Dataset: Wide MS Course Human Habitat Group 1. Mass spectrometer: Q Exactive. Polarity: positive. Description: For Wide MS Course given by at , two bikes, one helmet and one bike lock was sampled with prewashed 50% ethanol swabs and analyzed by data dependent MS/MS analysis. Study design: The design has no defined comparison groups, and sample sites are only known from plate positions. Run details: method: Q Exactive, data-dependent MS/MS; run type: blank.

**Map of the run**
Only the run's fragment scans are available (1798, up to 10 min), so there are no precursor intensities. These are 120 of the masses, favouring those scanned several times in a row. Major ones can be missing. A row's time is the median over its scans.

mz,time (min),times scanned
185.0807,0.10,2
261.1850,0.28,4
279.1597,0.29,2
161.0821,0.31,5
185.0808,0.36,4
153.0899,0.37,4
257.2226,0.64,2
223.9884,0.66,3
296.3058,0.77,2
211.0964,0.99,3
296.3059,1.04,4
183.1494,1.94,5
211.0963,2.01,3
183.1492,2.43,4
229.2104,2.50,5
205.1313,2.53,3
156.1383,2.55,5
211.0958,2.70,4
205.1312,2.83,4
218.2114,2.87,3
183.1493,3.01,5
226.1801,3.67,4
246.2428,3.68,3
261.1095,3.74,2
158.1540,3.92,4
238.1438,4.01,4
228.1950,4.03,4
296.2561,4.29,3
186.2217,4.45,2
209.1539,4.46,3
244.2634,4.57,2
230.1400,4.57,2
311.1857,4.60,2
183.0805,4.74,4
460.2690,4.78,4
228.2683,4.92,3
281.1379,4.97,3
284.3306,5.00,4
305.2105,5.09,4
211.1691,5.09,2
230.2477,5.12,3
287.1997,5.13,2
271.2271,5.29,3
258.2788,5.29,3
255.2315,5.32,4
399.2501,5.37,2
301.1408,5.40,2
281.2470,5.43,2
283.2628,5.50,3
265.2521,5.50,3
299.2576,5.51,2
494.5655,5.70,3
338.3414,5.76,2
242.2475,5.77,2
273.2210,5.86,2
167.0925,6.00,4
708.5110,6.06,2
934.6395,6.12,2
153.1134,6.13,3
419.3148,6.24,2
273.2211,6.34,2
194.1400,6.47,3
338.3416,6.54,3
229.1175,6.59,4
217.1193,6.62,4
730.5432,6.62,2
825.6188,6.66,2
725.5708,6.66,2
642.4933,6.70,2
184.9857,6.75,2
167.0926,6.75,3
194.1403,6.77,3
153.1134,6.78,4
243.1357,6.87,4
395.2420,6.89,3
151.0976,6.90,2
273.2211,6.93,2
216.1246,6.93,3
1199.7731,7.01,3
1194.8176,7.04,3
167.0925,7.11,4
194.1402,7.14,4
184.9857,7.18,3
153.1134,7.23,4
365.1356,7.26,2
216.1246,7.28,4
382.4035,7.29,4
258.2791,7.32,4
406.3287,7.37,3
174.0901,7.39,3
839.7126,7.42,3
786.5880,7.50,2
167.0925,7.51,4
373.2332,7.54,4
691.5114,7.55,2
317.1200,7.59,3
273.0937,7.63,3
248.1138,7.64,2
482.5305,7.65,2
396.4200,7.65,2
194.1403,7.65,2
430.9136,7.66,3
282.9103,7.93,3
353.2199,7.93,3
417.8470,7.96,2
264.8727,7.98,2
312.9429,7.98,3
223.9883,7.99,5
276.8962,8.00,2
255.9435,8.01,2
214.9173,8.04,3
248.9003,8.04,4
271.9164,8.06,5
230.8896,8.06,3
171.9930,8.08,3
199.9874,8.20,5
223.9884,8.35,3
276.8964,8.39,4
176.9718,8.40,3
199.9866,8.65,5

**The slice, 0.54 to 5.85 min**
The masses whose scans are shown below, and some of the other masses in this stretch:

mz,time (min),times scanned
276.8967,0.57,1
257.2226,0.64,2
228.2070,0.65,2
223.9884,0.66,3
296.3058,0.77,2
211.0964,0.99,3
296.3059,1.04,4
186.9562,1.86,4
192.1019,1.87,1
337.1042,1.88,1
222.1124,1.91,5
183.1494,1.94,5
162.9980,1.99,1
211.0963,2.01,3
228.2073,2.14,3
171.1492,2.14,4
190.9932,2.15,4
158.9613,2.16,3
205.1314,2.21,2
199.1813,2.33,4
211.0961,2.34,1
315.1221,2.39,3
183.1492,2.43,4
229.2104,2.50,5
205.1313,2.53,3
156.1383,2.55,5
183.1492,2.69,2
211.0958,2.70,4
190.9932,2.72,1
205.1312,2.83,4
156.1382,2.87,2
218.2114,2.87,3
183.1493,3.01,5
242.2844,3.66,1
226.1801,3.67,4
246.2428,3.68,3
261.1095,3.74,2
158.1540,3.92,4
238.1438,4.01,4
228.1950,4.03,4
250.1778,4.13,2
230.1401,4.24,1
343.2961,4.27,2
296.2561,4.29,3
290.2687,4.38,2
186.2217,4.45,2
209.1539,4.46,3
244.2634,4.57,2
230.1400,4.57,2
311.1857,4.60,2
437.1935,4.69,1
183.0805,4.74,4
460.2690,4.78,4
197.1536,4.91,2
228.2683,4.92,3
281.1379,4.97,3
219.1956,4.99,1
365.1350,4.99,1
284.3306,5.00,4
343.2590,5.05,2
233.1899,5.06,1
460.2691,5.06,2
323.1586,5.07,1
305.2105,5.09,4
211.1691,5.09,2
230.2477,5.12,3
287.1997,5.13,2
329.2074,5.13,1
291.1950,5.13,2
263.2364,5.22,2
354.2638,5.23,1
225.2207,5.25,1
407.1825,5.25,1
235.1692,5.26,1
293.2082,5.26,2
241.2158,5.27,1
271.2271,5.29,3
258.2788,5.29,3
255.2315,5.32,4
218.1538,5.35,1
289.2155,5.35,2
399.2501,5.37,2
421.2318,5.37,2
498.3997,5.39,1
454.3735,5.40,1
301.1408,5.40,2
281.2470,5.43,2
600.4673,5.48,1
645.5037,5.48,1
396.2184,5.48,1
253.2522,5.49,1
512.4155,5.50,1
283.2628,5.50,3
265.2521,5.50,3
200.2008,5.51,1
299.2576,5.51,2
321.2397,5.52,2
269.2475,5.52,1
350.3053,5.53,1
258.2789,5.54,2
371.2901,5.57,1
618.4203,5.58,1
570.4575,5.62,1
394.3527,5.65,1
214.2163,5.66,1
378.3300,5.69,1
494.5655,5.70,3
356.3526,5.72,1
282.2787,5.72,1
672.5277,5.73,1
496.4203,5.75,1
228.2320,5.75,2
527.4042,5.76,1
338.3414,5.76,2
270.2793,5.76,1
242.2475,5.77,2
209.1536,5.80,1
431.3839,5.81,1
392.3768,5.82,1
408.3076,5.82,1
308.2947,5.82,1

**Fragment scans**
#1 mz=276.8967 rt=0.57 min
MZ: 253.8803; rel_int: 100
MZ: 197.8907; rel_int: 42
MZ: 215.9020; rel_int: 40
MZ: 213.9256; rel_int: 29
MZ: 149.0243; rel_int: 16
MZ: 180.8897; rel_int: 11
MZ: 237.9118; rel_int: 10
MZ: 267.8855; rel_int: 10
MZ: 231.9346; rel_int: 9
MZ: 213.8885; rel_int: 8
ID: Reads as inorganic or metal-containing ion. Confidence 0.80.

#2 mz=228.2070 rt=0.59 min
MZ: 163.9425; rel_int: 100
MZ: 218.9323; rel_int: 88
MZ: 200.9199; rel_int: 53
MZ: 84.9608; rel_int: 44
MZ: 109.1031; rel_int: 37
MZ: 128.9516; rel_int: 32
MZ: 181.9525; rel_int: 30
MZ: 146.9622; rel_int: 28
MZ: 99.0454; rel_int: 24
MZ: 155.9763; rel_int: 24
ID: Tentative composition C12H26N3O+. Another ion of the same compound would help confirm this.

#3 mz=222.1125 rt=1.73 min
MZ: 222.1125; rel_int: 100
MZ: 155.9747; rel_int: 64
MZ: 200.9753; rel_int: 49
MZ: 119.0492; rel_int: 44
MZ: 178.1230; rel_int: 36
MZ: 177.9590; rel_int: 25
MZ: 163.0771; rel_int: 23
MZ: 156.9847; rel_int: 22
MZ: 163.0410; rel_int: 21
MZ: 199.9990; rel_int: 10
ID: Ion formula C12H16NO3+; adduct and structure open. Some main peaks are unassigned, so the spectrum may be mixed.

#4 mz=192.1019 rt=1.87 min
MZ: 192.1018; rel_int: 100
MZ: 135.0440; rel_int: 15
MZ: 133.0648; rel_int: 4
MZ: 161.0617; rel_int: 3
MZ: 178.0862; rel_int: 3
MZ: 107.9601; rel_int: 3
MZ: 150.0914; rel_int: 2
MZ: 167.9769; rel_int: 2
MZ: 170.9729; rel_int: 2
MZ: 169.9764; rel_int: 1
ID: Ion formula C11H14NO2+; adduct and structure open. A better scan would help confirm this. Confidence 0.98.
Annotated peaks:
  133.0648 = C9H9O+ (C2H5NO lost)
  135.0440 = C8H7O2+ (C3H7N lost)
  150.0914 = C9H12NO+ (C2H2O lost)
  178.0862 = C10H12NO2+ (CH2 lost)
  192.1018 = precursor

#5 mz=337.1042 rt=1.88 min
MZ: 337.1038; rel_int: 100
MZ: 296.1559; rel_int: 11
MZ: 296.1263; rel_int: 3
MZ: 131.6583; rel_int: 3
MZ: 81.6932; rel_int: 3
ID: Ion formula C18H18NaO5+; adduct and structure open. Another ion of the same compound would help confirm this.

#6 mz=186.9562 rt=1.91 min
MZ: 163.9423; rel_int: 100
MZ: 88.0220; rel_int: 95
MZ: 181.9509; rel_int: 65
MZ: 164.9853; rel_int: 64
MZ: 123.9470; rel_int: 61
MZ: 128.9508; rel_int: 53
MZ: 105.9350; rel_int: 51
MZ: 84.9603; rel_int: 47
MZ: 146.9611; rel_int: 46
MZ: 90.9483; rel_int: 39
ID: Reads as inorganic or metal-containing ion. Confidence 0.80.

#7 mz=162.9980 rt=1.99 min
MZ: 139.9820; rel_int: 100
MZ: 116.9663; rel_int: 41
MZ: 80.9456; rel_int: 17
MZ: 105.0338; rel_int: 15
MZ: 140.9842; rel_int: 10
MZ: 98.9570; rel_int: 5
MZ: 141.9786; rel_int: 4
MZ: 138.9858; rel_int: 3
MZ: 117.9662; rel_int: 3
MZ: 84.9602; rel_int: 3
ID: Reads as inorganic or metal-containing ion. Confidence 0.80.

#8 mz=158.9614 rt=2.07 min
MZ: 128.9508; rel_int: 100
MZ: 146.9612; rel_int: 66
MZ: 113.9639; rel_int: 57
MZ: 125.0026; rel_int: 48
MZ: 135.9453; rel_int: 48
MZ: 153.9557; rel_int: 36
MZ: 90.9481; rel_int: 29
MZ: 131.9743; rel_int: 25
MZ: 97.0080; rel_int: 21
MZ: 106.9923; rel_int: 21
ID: Reads as salt cluster ion. Confidence 0.80.

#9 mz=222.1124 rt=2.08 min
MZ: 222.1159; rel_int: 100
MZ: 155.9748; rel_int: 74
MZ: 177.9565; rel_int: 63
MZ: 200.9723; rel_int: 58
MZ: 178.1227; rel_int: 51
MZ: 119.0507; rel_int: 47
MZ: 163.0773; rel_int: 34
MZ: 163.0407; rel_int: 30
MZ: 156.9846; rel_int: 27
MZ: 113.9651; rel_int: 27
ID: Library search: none. Formula: undetermined. Neutral losses: CO2 to 178.1227.

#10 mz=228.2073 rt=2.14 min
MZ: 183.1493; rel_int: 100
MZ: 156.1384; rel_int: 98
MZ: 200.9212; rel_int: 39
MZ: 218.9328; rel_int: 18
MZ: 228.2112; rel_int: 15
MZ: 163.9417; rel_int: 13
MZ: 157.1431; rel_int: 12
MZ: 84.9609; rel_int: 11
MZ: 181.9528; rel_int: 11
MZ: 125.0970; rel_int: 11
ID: Tentative composition C12H26N3O+. This spectrum alone may not be enough to confirm it. Confidence 0.71.
Annotated peaks:
  125.0970 = C8H13O+ (C4H13N3 lost)
  156.1384 = C9H18NO+ (C3H8N2 lost)
  183.1493 = C10H19N2O+ (C2H7N lost)

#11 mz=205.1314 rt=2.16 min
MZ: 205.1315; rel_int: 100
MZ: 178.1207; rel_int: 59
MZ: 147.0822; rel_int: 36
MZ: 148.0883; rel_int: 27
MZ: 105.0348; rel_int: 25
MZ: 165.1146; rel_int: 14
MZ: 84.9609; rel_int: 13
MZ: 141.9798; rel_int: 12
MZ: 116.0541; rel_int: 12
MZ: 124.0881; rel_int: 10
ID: Tentative composition C10H18N2NaO+. Another ion of the same compound would help confirm this.

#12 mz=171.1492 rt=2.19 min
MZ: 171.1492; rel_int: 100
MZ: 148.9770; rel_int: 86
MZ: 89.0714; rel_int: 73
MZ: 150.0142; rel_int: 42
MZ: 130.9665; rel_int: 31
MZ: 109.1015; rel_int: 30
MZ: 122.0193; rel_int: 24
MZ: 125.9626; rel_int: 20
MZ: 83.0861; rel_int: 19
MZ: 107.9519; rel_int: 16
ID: Tentative composition C9H19N2O+.

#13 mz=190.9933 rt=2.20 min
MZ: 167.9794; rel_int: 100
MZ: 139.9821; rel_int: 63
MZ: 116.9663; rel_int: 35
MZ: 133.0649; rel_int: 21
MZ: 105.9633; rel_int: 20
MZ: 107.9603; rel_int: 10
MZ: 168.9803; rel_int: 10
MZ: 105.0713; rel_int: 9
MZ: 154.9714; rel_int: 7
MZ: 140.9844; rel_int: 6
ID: Reads as inorganic or metal-containing ion. Confidence 0.80.

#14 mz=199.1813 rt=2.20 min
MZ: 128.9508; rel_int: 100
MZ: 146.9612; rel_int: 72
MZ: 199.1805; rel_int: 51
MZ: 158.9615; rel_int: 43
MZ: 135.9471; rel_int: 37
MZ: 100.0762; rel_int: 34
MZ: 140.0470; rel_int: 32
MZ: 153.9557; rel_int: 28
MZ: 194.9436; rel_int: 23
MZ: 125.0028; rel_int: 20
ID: Tentative composition C11H23N2O+. This spectrum alone may not be enough to confirm it. Some main peaks are unassigned, so the spectrum may be mixed.

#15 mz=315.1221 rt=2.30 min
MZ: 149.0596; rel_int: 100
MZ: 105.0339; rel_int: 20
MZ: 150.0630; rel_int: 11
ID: [M+H]+ of C18H18O5; probably Diethylene glycol dibenzoate, O=C(OCCOCCOC(=O)c1ccccc1)c1ccccc1 or a near isomer. Confidence 0.89.
Structure candidates for C18H18O5 [M+H]+, most likely first:
  Diethylene glycol dibenzoate, O=C(OCCOCCOC(=O)c1ccccc1)c1ccccc1 42%
  other 58%
Annotated peaks:
  105.0339 = C7H5O+
  149.0596 = C9H9O2+ (C9H10O3 lost)

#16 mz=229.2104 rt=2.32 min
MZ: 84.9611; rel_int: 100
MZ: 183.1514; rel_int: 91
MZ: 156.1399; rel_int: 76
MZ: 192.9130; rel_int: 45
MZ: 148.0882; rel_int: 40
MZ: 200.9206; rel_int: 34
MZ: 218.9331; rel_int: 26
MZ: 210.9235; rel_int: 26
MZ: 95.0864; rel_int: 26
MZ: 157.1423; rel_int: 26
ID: Tentative composition C12H26N3O+. The selected precursor is its M+1 isotope peak.

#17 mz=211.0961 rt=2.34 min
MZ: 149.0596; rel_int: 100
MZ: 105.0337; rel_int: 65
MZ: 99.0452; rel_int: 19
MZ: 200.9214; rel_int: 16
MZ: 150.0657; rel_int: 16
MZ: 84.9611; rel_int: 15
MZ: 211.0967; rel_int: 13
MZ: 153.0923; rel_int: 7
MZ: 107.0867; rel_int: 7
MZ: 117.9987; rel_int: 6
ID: Tentatively 2-(2-Hydroxyethoxy)ethyl benzoate, O=C(OCCOCCO)c1ccccc1 or a related isomer (C11H14O4, [M+H]+). Confidence 0.52. Class: Benzene and substituted derivatives.
Structure candidates for C11H14O4 [M+H]+, most likely first:
  2-(2-Hydroxyethoxy)ethyl benzoate, O=C(OCCOCCO)c1ccccc1 43%
  other 57%
Annotated peaks:
  99.0452 = C5H7O2+ (C6H8O2 lost)
  105.0337 = C7H5O+ (C4H10O3 lost)
  107.0867 = C8H11+ (C3H4O4 lost)
  149.0596 = C9H9O2+ (C2H6O2 lost)
  153.0923 = C9H13O2+ (C2H2O2 lost)
  211.0967 = precursor

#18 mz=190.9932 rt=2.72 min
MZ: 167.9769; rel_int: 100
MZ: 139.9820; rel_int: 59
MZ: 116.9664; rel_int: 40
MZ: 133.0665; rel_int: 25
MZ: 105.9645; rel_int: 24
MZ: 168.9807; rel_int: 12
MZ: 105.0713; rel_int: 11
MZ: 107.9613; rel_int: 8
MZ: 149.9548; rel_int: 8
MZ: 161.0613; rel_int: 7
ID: Reads as inorganic or metal-containing ion. Confidence 0.80.

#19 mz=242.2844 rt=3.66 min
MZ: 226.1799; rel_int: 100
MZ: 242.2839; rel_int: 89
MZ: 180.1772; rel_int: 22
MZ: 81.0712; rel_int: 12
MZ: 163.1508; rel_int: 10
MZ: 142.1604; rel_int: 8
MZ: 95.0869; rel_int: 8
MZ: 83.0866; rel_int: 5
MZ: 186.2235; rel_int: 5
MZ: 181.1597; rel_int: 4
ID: Tentative composition C16H36N+. This spectrum alone may not be enough to confirm it. Some main peaks are unassigned, so the spectrum may be mixed.

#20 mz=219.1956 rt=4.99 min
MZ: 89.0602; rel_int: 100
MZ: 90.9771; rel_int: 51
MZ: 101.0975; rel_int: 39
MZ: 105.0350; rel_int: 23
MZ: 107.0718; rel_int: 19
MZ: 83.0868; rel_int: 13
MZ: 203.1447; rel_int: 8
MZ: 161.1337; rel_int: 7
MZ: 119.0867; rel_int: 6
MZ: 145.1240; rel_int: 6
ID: Ion formula C12H27O3+; adduct and structure open. Another ion of the same compound would help confirm this.

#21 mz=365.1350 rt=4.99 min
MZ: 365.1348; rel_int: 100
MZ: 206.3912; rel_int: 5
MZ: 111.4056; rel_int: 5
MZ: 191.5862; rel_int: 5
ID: Tentative composition C20H22NaO5+. Another ion of the same compound would help confirm this.

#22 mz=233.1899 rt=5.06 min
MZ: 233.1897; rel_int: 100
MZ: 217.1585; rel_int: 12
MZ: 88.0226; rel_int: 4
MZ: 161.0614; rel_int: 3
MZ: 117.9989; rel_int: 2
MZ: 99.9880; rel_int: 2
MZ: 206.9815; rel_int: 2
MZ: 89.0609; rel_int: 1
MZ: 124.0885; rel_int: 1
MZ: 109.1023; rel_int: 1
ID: Ion C16H25O+, likely [M+H]+ of C16H24O; structure open. A better scan would help confirm this. Confidence 0.75.
Structure candidates for C16H24O [M+H]+, most likely first:
  1-(3,5-ditert-butylphenyl)ethanone, CC(=O)c1cc(C(C)(C)C)cc(C(C)(C)C)c1 9%
  p-Octylacetophenone, CCCCCCCCc1ccc(C(C)=O)cc1 3%
  other 88%
Annotated peaks:
  109.1023 = C8H13+ (C8H12O lost)
  217.1585 = C15H21O+ (CH4 lost)
  233.1897 = precursor

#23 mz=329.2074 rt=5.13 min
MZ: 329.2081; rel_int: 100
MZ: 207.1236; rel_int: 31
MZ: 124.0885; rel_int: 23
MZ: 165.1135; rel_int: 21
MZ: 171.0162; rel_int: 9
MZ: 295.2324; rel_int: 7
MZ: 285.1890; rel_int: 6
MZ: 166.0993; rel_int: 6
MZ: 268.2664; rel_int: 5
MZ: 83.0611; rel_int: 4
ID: Tentative composition C19H30NaO3+. Another ion of the same compound would help confirm this.

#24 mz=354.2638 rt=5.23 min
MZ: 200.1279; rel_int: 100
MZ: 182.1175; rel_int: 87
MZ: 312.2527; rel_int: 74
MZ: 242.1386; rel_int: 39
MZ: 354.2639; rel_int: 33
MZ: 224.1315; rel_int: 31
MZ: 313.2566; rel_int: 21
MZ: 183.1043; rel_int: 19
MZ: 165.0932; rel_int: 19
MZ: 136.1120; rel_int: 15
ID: Tentative composition C20H36NO4+. Another ion of the same compound would help confirm this. Confidence 0.60.
Annotated peaks:
  136.1120 = C9H14N+
  182.1175 = C10H16NO2+ (C10H20O2 lost)
  183.1043 = C13H13N+•
  200.1279 = C10H18NO3+ (C10H18O lost)
  242.1386 = C12H20NO4+ (C8H16 lost)
  312.2527 = C18H34NO3+ (C2H2O lost)
  354.2639 = precursor

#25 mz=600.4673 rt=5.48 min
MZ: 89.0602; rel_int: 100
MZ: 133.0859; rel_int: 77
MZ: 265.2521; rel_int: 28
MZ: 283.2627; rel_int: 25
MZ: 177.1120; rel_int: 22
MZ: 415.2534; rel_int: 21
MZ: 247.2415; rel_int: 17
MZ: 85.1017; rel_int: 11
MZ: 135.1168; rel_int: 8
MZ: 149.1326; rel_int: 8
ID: [M+NH4]+ of C30H62O10; probably Polidocanol, CCCCCCCCCCCCOCCOCCOCCOCCOCCOCCOCCOCCOCCO or a near isomer. Confidence 0.78.
Annotated peaks:
  85.1017 = C6H13+
  89.0602 = C4H9O2+
  133.0859 = C6H13O3+
  135.1168 = C10H15+
  149.1326 = C11H17+
  177.1120 = C8H17O4+
  247.2415 = C18H31+
  265.2521 = C18H33O+
  283.2627 = C18H35O2+
  415.2534 = C18H39O10+ (C12H27N lost)

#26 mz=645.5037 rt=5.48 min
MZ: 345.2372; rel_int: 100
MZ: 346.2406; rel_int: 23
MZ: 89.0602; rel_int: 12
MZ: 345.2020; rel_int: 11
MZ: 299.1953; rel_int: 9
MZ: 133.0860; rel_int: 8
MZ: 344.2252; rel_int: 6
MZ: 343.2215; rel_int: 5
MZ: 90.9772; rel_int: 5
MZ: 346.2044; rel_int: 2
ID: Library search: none. Formula: undetermined. By mass alone: 133.0860 C6H13O3+, 89.0602 C4H9O2+.

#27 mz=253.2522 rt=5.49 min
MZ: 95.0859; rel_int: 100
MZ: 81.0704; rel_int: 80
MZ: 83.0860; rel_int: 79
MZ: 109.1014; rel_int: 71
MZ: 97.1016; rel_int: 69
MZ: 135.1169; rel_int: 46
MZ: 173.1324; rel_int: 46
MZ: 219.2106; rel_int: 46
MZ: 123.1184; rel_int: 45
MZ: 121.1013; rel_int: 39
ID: Ion formula C17H33O+; adduct and structure open. Confidence 1.00.
Structure candidates, most likely first:
  Methyl hexadecanoate, CCCCCCCCCCCCCCCC(=O)OC as [M+H-H2O]+ 6%
  FA 17:0, CCCCCCCCCCCCCCCCC(=O)O as [M+H-H2O]+ 6%
  heptadec-10-en-2-one, CCCCCCC=CCCCCCCCC(C)=O as [M+H]+ 5%
  4-hydroxyheptadecan-6-one, CCCCCCCCCCCC(=O)CC(O)CCC as [M+H-H2O]+ 4%
  other 79%
Annotated peaks:
  81.0704 = C6H9+ (C11H24O lost)
  83.0860 = C6H11+ (C11H22O lost)
  95.0859 = C7H11+ (C10H22O lost)
  97.1016 = C7H13+ (C10H20O lost)
  109.1014 = C8H13+ (C9H20O lost)
  121.1013 = C9H13+
  135.1169 = C10H15+
  219.2106 = C16H27+

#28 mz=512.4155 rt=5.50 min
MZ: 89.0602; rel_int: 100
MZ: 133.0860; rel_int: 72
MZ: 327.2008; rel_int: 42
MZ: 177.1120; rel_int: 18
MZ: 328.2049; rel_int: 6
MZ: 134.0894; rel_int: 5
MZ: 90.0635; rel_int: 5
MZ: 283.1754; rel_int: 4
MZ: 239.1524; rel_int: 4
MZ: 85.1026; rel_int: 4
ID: Ion C26H58NO8+, likely [M+NH4]+ of C26H54O8; structure open. Confidence 0.95. Class: Organooxygen compounds.
Annotated peaks:
  89.0602 = C4H9O2+
  133.0860 = C6H13O3+
  177.1120 = C8H17O4+
  283.1754 = C12H27O7+
  327.2008 = C14H31O8+ (C12H27N lost)

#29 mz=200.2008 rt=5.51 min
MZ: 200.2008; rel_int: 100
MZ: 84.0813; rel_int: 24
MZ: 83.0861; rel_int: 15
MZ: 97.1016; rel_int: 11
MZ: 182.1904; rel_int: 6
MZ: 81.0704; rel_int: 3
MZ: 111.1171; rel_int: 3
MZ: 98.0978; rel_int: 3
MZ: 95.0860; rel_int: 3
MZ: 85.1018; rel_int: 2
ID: Ion C12H26NO+, likely [M+H]+ of C12H25NO; structure open. Confidence 0.88.
Annotated peaks:
  81.0704 = C6H9+
  83.0861 = C6H11+ (C6H15NO lost)
  84.0813 = C5H10N+ (C7H16O lost)
  85.1018 = C6H13+ (C6H13NO lost)
  95.0860 = C7H11+
  97.1016 = C7H13+ (C5H13NO lost)
  111.1171 = C8H15+ (C4H11NO lost)
  182.1904 = C12H24N+ (H2O lost)
  200.2008 = precursor

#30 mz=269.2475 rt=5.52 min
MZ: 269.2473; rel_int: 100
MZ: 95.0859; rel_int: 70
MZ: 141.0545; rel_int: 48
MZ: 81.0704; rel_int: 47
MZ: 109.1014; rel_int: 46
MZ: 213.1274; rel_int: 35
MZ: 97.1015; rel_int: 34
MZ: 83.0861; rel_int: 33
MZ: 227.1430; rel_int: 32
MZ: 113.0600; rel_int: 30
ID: Ion formula C17H33O2+; adduct and structure open. Confidence 0.99.
Annotated peaks:
  81.0704 = C6H9+ (C11H24O2 lost)
  83.0861 = C6H11+ (C11H22O2 lost)
  95.0859 = C7H11+ (C10H22O2 lost)
  97.1015 = C7H13+ (C10H20O2 lost)
  109.1014 = C8H13+ (C9H20O2 lost)
  113.0600 = C6H9O2+ (C11H24 lost)
  269.2473 = precursor

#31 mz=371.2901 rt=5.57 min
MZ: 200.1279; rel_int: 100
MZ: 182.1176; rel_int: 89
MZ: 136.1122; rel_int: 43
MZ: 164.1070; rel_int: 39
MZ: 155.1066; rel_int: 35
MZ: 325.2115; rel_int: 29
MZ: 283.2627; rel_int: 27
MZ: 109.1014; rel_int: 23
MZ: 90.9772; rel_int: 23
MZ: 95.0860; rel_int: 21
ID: Ion formula C20H39N2O4+; adduct and structure open. Confidence 1.00. Class: Fatty Acyls.
Annotated peaks:
  95.0860 = C7H11+
  109.1014 = C8H13+
  136.1122 = C9H14N+
  155.1066 = C9H15O2+
  164.1070 = C10H14NO+
  182.1176 = C10H16NO2+ (C10H23NO2 lost)
  200.1279 = C10H18NO3+ (C10H21NO lost)
  283.2627 = C18H35O2+ (C2H4N2O2 lost)

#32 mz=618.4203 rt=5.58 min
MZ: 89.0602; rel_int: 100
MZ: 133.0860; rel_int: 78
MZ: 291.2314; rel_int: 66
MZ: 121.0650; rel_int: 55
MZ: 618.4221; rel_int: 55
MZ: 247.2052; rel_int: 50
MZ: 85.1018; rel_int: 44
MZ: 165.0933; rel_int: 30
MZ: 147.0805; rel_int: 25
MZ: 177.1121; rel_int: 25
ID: Ion C32H60NO10+, likely [M+NH4]+ of C32H56O10; structure open. Confidence 0.98.
Annotated peaks:
  85.1018 = C6H13+
  89.0602 = C4H9O2+
  121.0650 = C8H9O+
  133.0860 = C6H13O3+
  147.0805 = C10H11O+
  177.1121 = C8H17O4+
  247.2052 = C17H27O+
  291.2314 = C19H31O2+
  618.4221 = precursor

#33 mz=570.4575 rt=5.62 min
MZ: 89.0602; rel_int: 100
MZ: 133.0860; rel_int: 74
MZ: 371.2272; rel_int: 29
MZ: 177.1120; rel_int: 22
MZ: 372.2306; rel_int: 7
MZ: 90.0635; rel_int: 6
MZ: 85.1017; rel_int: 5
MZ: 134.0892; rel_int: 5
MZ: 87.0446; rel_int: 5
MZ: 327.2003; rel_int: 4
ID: Ion C29H64NO9+, likely [M+NH4]+ of C29H60O9; structure open. Confidence 0.96. Class: Organooxygen compounds.
Structure candidates for C29H60O9 [M+NH4]+, most likely first:
  CCCCCCCCCCCC(C)OCCOCCOCCOCCOCCOCCOCCOCCO 26%
  CCCCCCCCCCCCCOCCOCCOCCOCCOCCOCCOCCOCCO 14%
  CCCCCCCCCCC(CC)OCCOCCOCCOCCOCCOCCOCCOCCO (in silico) 4%
  CCCCCCC(CCCCCC)OCCOCCOCCOCCOCCOCCOCCOCCO (in silico) 3%
  other 53%
Annotated peaks:
  85.1017 = C6H13+
  87.0446 = C4H7O2+
  89.0602 = C4H9O2+
  133.0860 = C6H13O3+
  177.1120 = C8H17O4+
  371.2272 = C16H35O9+ (C13H29N lost)

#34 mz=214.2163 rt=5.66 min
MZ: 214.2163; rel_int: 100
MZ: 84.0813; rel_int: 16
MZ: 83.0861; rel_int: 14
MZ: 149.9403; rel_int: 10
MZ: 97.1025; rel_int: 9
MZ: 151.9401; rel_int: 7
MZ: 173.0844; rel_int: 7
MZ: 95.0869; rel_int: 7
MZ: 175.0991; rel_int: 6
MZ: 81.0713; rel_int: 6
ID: Ion formula C13H28NO+; adduct and structure open.

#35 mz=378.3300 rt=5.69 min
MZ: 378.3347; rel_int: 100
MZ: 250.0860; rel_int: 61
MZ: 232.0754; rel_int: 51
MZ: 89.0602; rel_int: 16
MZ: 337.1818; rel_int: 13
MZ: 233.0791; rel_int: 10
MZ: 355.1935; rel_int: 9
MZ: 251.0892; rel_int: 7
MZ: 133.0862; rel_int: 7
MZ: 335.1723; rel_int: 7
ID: Tentative composition C21H45O5+. The selected precursor is its M+1 isotope peak.

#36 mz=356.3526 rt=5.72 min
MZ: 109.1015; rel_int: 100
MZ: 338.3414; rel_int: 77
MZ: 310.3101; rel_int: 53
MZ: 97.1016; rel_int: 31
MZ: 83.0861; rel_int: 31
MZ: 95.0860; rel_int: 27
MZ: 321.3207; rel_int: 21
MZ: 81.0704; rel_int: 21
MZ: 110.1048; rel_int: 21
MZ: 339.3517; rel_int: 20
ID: Ion C22H46NO2+, likely [M+H]+ of C22H45NO2; structure open. Confidence 0.77.
Annotated peaks:
  81.0704 = C6H9+
  83.0861 = C6H11+
  95.0860 = C7H11+
  97.1016 = C7H13+
  109.1015 = C8H13+
  310.3101 = C20H40NO+ (C2H6O lost)
  338.3414 = C22H44NO+ (H2O lost)

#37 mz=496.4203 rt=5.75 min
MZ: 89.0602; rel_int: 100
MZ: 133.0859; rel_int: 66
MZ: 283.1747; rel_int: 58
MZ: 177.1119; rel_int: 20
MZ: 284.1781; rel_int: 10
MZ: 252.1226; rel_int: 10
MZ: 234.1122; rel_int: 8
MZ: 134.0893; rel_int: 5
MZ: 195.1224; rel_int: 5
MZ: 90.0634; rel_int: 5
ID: Ion C26H58NO7+, likely [M+NH4]+ of C26H54O7; structure open. Confidence 0.90. Class: Organooxygen compounds.
Annotated peaks:
  195.1224 = C8H19O5+
  283.1747 = C12H27O7+

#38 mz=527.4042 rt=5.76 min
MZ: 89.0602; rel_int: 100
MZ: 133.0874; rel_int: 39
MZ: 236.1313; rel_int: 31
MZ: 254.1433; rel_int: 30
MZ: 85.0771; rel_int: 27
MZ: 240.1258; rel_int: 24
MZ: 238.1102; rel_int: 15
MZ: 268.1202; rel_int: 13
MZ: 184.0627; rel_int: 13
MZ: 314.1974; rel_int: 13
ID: Tentative composition C29H55N2O6+. Confidence 0.51.
Annotated peaks:
  85.0771 = C4H9N2+
  184.0627 = C11H8N2O+•
  236.1313 = C16H16N2+•
  240.1258 = C15H16N2O+•
  314.1974 = C16H28NO5+

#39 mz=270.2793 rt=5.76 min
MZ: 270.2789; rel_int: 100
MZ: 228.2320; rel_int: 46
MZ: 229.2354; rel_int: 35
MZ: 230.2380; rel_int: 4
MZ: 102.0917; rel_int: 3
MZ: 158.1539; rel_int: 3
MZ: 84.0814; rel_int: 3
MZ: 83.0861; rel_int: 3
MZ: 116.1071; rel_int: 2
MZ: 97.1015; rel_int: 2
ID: Ion C17H36NO+, likely [M+H]+ of C17H35NO; structure open. Confidence 0.90.
Structure candidates for C17H35NO [M+H]+, most likely first:
  N-octylnonanamide, CCCCCCCCNC(=O)CCCCCCCC 11%
  other 89%
Annotated peaks:
  83.0861 = C6H11+ (C11H25NO lost)
  84.0814 = C5H10N+ (C12H26O lost)
  97.1015 = C7H13+ (C10H23NO lost)
  102.0917 = C5H12NO+ (C12H24 lost)
  116.1071 = C6H14NO+ (C11H22 lost)
  158.1539 = C9H20NO+ (C8H16 lost)
  228.2320 = C14H30NO+ (C3H6 lost)
  270.2789 = precursor

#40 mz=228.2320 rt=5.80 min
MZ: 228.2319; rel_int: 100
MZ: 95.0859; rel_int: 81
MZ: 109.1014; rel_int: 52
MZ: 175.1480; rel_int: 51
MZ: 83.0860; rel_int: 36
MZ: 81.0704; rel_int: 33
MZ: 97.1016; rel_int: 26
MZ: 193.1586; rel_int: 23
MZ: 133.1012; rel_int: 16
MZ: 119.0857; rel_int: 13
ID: Ion C14H30NO+, likely [M+H]+ of C14H29NO; structure open. Confidence 0.93.
Structure candidates for C14H29NO [M+H]+, most likely first:
  2-aminotetradec-3-en-1-ol, CCCCCCCCCCC=CC(N)CO 27%
  other 73%
Annotated peaks:
  81.0704 = C6H9+
  83.0860 = C6H11+ (C8H19NO lost)
  95.0859 = C7H11+
  97.1016 = C7H13+ (C7H17NO lost)
  109.1014 = C8H13+
  228.2319 = precursor

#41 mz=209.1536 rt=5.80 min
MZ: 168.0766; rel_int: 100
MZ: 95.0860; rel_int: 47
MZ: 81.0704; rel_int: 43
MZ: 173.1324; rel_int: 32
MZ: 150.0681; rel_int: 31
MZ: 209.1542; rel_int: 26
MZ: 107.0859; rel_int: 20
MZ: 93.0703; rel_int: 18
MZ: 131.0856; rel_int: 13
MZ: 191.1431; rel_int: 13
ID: Ion formula C13H21O2+; adduct and structure open. Confidence 0.97.
Annotated peaks:
  81.0704 = C6H9+ (C7H12O2 lost)
  93.0703 = C7H9+ (C6H12O2 lost)
  95.0860 = C7H11+ (C6H10O2 lost)
  107.0859 = C8H11+ (C5H10O2 lost)
  131.0856 = C10H11+
  173.1324 = C13H17+ (2 H2O lost)
  191.1431 = C13H19O+ (H2O lost)
  209.1542 = precursor

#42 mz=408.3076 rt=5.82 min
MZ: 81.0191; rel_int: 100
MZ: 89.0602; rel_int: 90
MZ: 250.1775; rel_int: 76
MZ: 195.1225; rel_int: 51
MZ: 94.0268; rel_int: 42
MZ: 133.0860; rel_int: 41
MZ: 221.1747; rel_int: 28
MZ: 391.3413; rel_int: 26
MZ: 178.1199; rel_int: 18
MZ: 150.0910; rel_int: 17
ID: Tentative composition C22H43NNaO4+. Confidence 0.67.
Annotated peaks:
  94.0268 = C3H5NNaO+
  150.0910 = C9H12NO+
  178.1199 = C9H17NNaO+
  221.1747 = C11H25O4+ (C11H18NNa lost)
  250.1775 = C13H25NNaO2+ (C9H18O2 lost)

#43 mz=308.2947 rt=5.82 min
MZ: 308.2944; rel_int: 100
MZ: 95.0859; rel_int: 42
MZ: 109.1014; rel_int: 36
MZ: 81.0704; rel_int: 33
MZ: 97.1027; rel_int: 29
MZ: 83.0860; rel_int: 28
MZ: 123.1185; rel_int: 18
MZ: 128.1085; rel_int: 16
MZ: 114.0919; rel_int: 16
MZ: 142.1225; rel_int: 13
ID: Tentative composition C20H38NO+. This spectrum alone may not be enough to confirm it. Confidence 0.73.
Annotated peaks:
  81.0704 = C6H9+
  83.0860 = C6H11+
  95.0859 = C7H11+
  109.1014 = C8H13+ (C12H25NO lost)
  114.0919 = C6H12NO+ (C14H26 lost)
  142.1225 = C8H16NO+ (C12H22 lost)
  308.2944 = precursor

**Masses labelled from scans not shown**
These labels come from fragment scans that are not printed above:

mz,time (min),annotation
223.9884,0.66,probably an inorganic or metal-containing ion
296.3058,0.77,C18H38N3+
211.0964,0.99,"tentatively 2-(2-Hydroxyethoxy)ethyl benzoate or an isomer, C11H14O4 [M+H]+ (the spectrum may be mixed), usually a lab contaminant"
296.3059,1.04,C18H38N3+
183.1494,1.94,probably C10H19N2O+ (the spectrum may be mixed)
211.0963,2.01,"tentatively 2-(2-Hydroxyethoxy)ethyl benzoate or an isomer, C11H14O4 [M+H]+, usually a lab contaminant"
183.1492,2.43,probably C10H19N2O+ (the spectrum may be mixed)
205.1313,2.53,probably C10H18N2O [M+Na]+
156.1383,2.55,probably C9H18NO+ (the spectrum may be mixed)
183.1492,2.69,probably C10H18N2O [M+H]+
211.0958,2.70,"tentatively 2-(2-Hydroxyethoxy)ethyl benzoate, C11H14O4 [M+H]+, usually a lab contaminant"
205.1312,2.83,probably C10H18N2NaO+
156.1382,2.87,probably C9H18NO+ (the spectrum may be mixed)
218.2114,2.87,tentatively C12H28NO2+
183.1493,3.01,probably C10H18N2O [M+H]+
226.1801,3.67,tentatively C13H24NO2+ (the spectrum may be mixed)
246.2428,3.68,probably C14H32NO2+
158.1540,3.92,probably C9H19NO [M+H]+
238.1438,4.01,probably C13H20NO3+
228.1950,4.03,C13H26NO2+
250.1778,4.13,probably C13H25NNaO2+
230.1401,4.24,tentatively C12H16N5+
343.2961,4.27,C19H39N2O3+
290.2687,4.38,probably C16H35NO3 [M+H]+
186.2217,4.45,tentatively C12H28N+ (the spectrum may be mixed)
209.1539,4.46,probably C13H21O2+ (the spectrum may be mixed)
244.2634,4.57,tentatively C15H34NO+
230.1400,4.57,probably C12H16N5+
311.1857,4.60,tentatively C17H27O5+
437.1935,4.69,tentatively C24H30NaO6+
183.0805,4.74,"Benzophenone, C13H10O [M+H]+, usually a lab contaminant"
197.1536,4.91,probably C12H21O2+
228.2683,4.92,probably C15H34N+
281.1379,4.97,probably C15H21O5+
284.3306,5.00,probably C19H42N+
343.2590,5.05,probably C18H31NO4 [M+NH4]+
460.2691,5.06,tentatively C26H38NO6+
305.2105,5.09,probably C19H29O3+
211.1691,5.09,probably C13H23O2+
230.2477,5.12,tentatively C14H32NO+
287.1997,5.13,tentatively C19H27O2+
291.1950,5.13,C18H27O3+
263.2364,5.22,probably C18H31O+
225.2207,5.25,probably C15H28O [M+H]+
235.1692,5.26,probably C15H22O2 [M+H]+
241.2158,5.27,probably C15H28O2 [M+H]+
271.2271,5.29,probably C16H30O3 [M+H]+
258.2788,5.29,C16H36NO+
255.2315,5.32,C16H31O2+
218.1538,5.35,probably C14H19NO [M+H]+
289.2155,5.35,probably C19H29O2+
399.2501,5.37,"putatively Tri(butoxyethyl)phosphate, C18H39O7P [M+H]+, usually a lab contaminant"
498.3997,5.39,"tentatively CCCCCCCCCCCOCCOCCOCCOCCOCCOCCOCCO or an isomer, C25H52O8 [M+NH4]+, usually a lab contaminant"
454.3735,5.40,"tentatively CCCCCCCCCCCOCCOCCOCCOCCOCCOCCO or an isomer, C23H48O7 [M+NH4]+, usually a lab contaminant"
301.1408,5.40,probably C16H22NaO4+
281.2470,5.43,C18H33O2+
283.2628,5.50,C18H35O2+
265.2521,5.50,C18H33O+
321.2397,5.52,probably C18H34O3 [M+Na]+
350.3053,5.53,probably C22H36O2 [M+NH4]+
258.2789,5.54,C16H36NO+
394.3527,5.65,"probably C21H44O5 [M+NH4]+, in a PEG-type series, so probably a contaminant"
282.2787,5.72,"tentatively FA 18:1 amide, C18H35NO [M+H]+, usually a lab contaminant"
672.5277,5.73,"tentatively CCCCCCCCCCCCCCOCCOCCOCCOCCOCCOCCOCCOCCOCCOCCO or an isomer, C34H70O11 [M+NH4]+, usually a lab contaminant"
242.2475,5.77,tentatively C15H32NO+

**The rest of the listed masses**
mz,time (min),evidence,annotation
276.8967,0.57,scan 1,probably an inorganic or metal-containing ion
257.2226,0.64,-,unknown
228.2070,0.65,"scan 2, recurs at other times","tentatively C12H26N3O+ (perhaps background, or a peak's tail)"
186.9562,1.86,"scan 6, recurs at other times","probably an inorganic or metal-containing ion (perhaps background, or a peak's tail)"
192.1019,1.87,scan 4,probably C11H14NO2+
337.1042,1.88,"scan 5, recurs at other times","probably C18H18NaO5+ (perhaps background, or a peak's tail)"
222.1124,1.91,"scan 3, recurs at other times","probably C12H16NO3+ (the spectrum may be mixed) (perhaps background, or a peak's tail)"
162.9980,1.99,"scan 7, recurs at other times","probably an inorganic or metal-containing ion (perhaps background, or a peak's tail)"
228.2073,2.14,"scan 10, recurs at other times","tentatively C12H26N3O+ (perhaps background, or a peak's tail)"
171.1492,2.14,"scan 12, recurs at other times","tentatively C9H19N2O+ (perhaps background, or a peak's tail)"
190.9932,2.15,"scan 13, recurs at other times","probably an inorganic or metal-containing ion (perhaps background, or a peak's tail)"
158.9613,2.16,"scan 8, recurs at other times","probably a salt cluster ion (perhaps background, or a peak's tail)"
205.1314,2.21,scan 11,tentatively C10H18N2NaO+
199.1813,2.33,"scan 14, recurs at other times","tentatively C11H23N2O+ (the spectrum may be mixed) (perhaps background, or a peak's tail)"
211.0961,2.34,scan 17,"tentatively 2-(2-Hydroxyethoxy)ethyl benzoate or an isomer, C11H14O4 [M+H]+, usually a lab contaminant"
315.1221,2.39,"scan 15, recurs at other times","likely Diethylene glycol dibenzoate or an isomer, C18H18O5 [M+H]+, usually a lab contaminant (perhaps background, or a peak's tail)"
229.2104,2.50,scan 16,perhaps an isotope peak of C12H26N3O+
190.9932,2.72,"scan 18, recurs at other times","probably an inorganic or metal-containing ion (perhaps background, or a peak's tail)"
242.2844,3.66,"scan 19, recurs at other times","tentatively C16H36N+ (the spectrum may be mixed) (perhaps background, or a peak's tail)"
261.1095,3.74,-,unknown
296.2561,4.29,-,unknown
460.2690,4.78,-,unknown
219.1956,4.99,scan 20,probably C12H27O3+
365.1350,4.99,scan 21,tentatively C20H22NaO5+
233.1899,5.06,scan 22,probably C16H24O [M+H]+
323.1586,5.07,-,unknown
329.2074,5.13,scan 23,tentatively C19H30NaO3+
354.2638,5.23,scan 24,tentatively C20H36NO4+
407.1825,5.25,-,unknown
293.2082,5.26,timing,probably [M+Na]+ of the molecule that gives 271.2271 (C16H30O3)
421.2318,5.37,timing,"probably [M+Na]+ of the molecule that gives 399.2501 (putatively Tri(butoxyethyl)phosphate), usually a lab contaminant"
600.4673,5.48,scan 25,"likely Polidocanol or an isomer, C30H62O10 [M+NH4]+, usually a lab contaminant"
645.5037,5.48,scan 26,unknown
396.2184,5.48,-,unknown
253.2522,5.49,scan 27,C17H33O+
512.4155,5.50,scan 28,"probably C26H54O8 [M+NH4]+, in a PEG-type series, so probably a contaminant"
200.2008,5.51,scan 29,probably C12H25NO [M+H]+
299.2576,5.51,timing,probably [M+H]+ of the molecule that gives 321.2397 (C18H34O3)
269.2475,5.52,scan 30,C17H33O2+
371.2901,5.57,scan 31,C20H39N2O4+
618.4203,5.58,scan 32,probably C32H56O10 [M+NH4]+
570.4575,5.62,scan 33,"probably C29H60O9 [M+NH4]+, in a PEG-type series, so probably a contaminant"
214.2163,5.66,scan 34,probably C13H28NO+
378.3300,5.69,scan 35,perhaps an isotope peak of C21H45O5+
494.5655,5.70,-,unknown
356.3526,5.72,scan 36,probably C22H45NO2 [M+H]+
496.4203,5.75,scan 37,"probably C26H54O7 [M+NH4]+, in a PEG-type series, so probably a contaminant"
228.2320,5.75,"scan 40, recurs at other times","probably C14H29NO [M+H]+ (perhaps background, or a peak's tail)"
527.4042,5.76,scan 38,tentatively C29H55N2O6+
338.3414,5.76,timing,probably [M+H-H2O]+ of the molecule that gives 356.3526 (C22H45NO2)
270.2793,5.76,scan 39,probably C17H35NO [M+H]+
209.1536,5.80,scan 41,C13H21O2+
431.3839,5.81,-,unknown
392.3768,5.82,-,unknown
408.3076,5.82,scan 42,tentatively C22H43NNaO4+
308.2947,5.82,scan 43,tentatively C20H38NO+

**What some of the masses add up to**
- At 5.29 min, 2 masses probably come from one molecule, C16H30O3: 271.2271 [M+H]+ and 293.2082 [M+Na]+.
- At 5.37 min, 2 masses probably come from one molecule, putatively Tri(butoxyethyl)phosphate (C18H39O7P), usually a lab contaminant: 399.2501 [M+H]+ and 421.2318 [M+Na]+.
- At 5.52 min, 2 masses probably come from one molecule, C18H34O3: 321.2397 [M+Na]+ and 299.2576 [M+H]+.
- At 5.72 min, 2 masses probably come from one molecule, C22H45NO2: 356.3526 [M+H]+ and 338.3414 [M+H-H2O]+.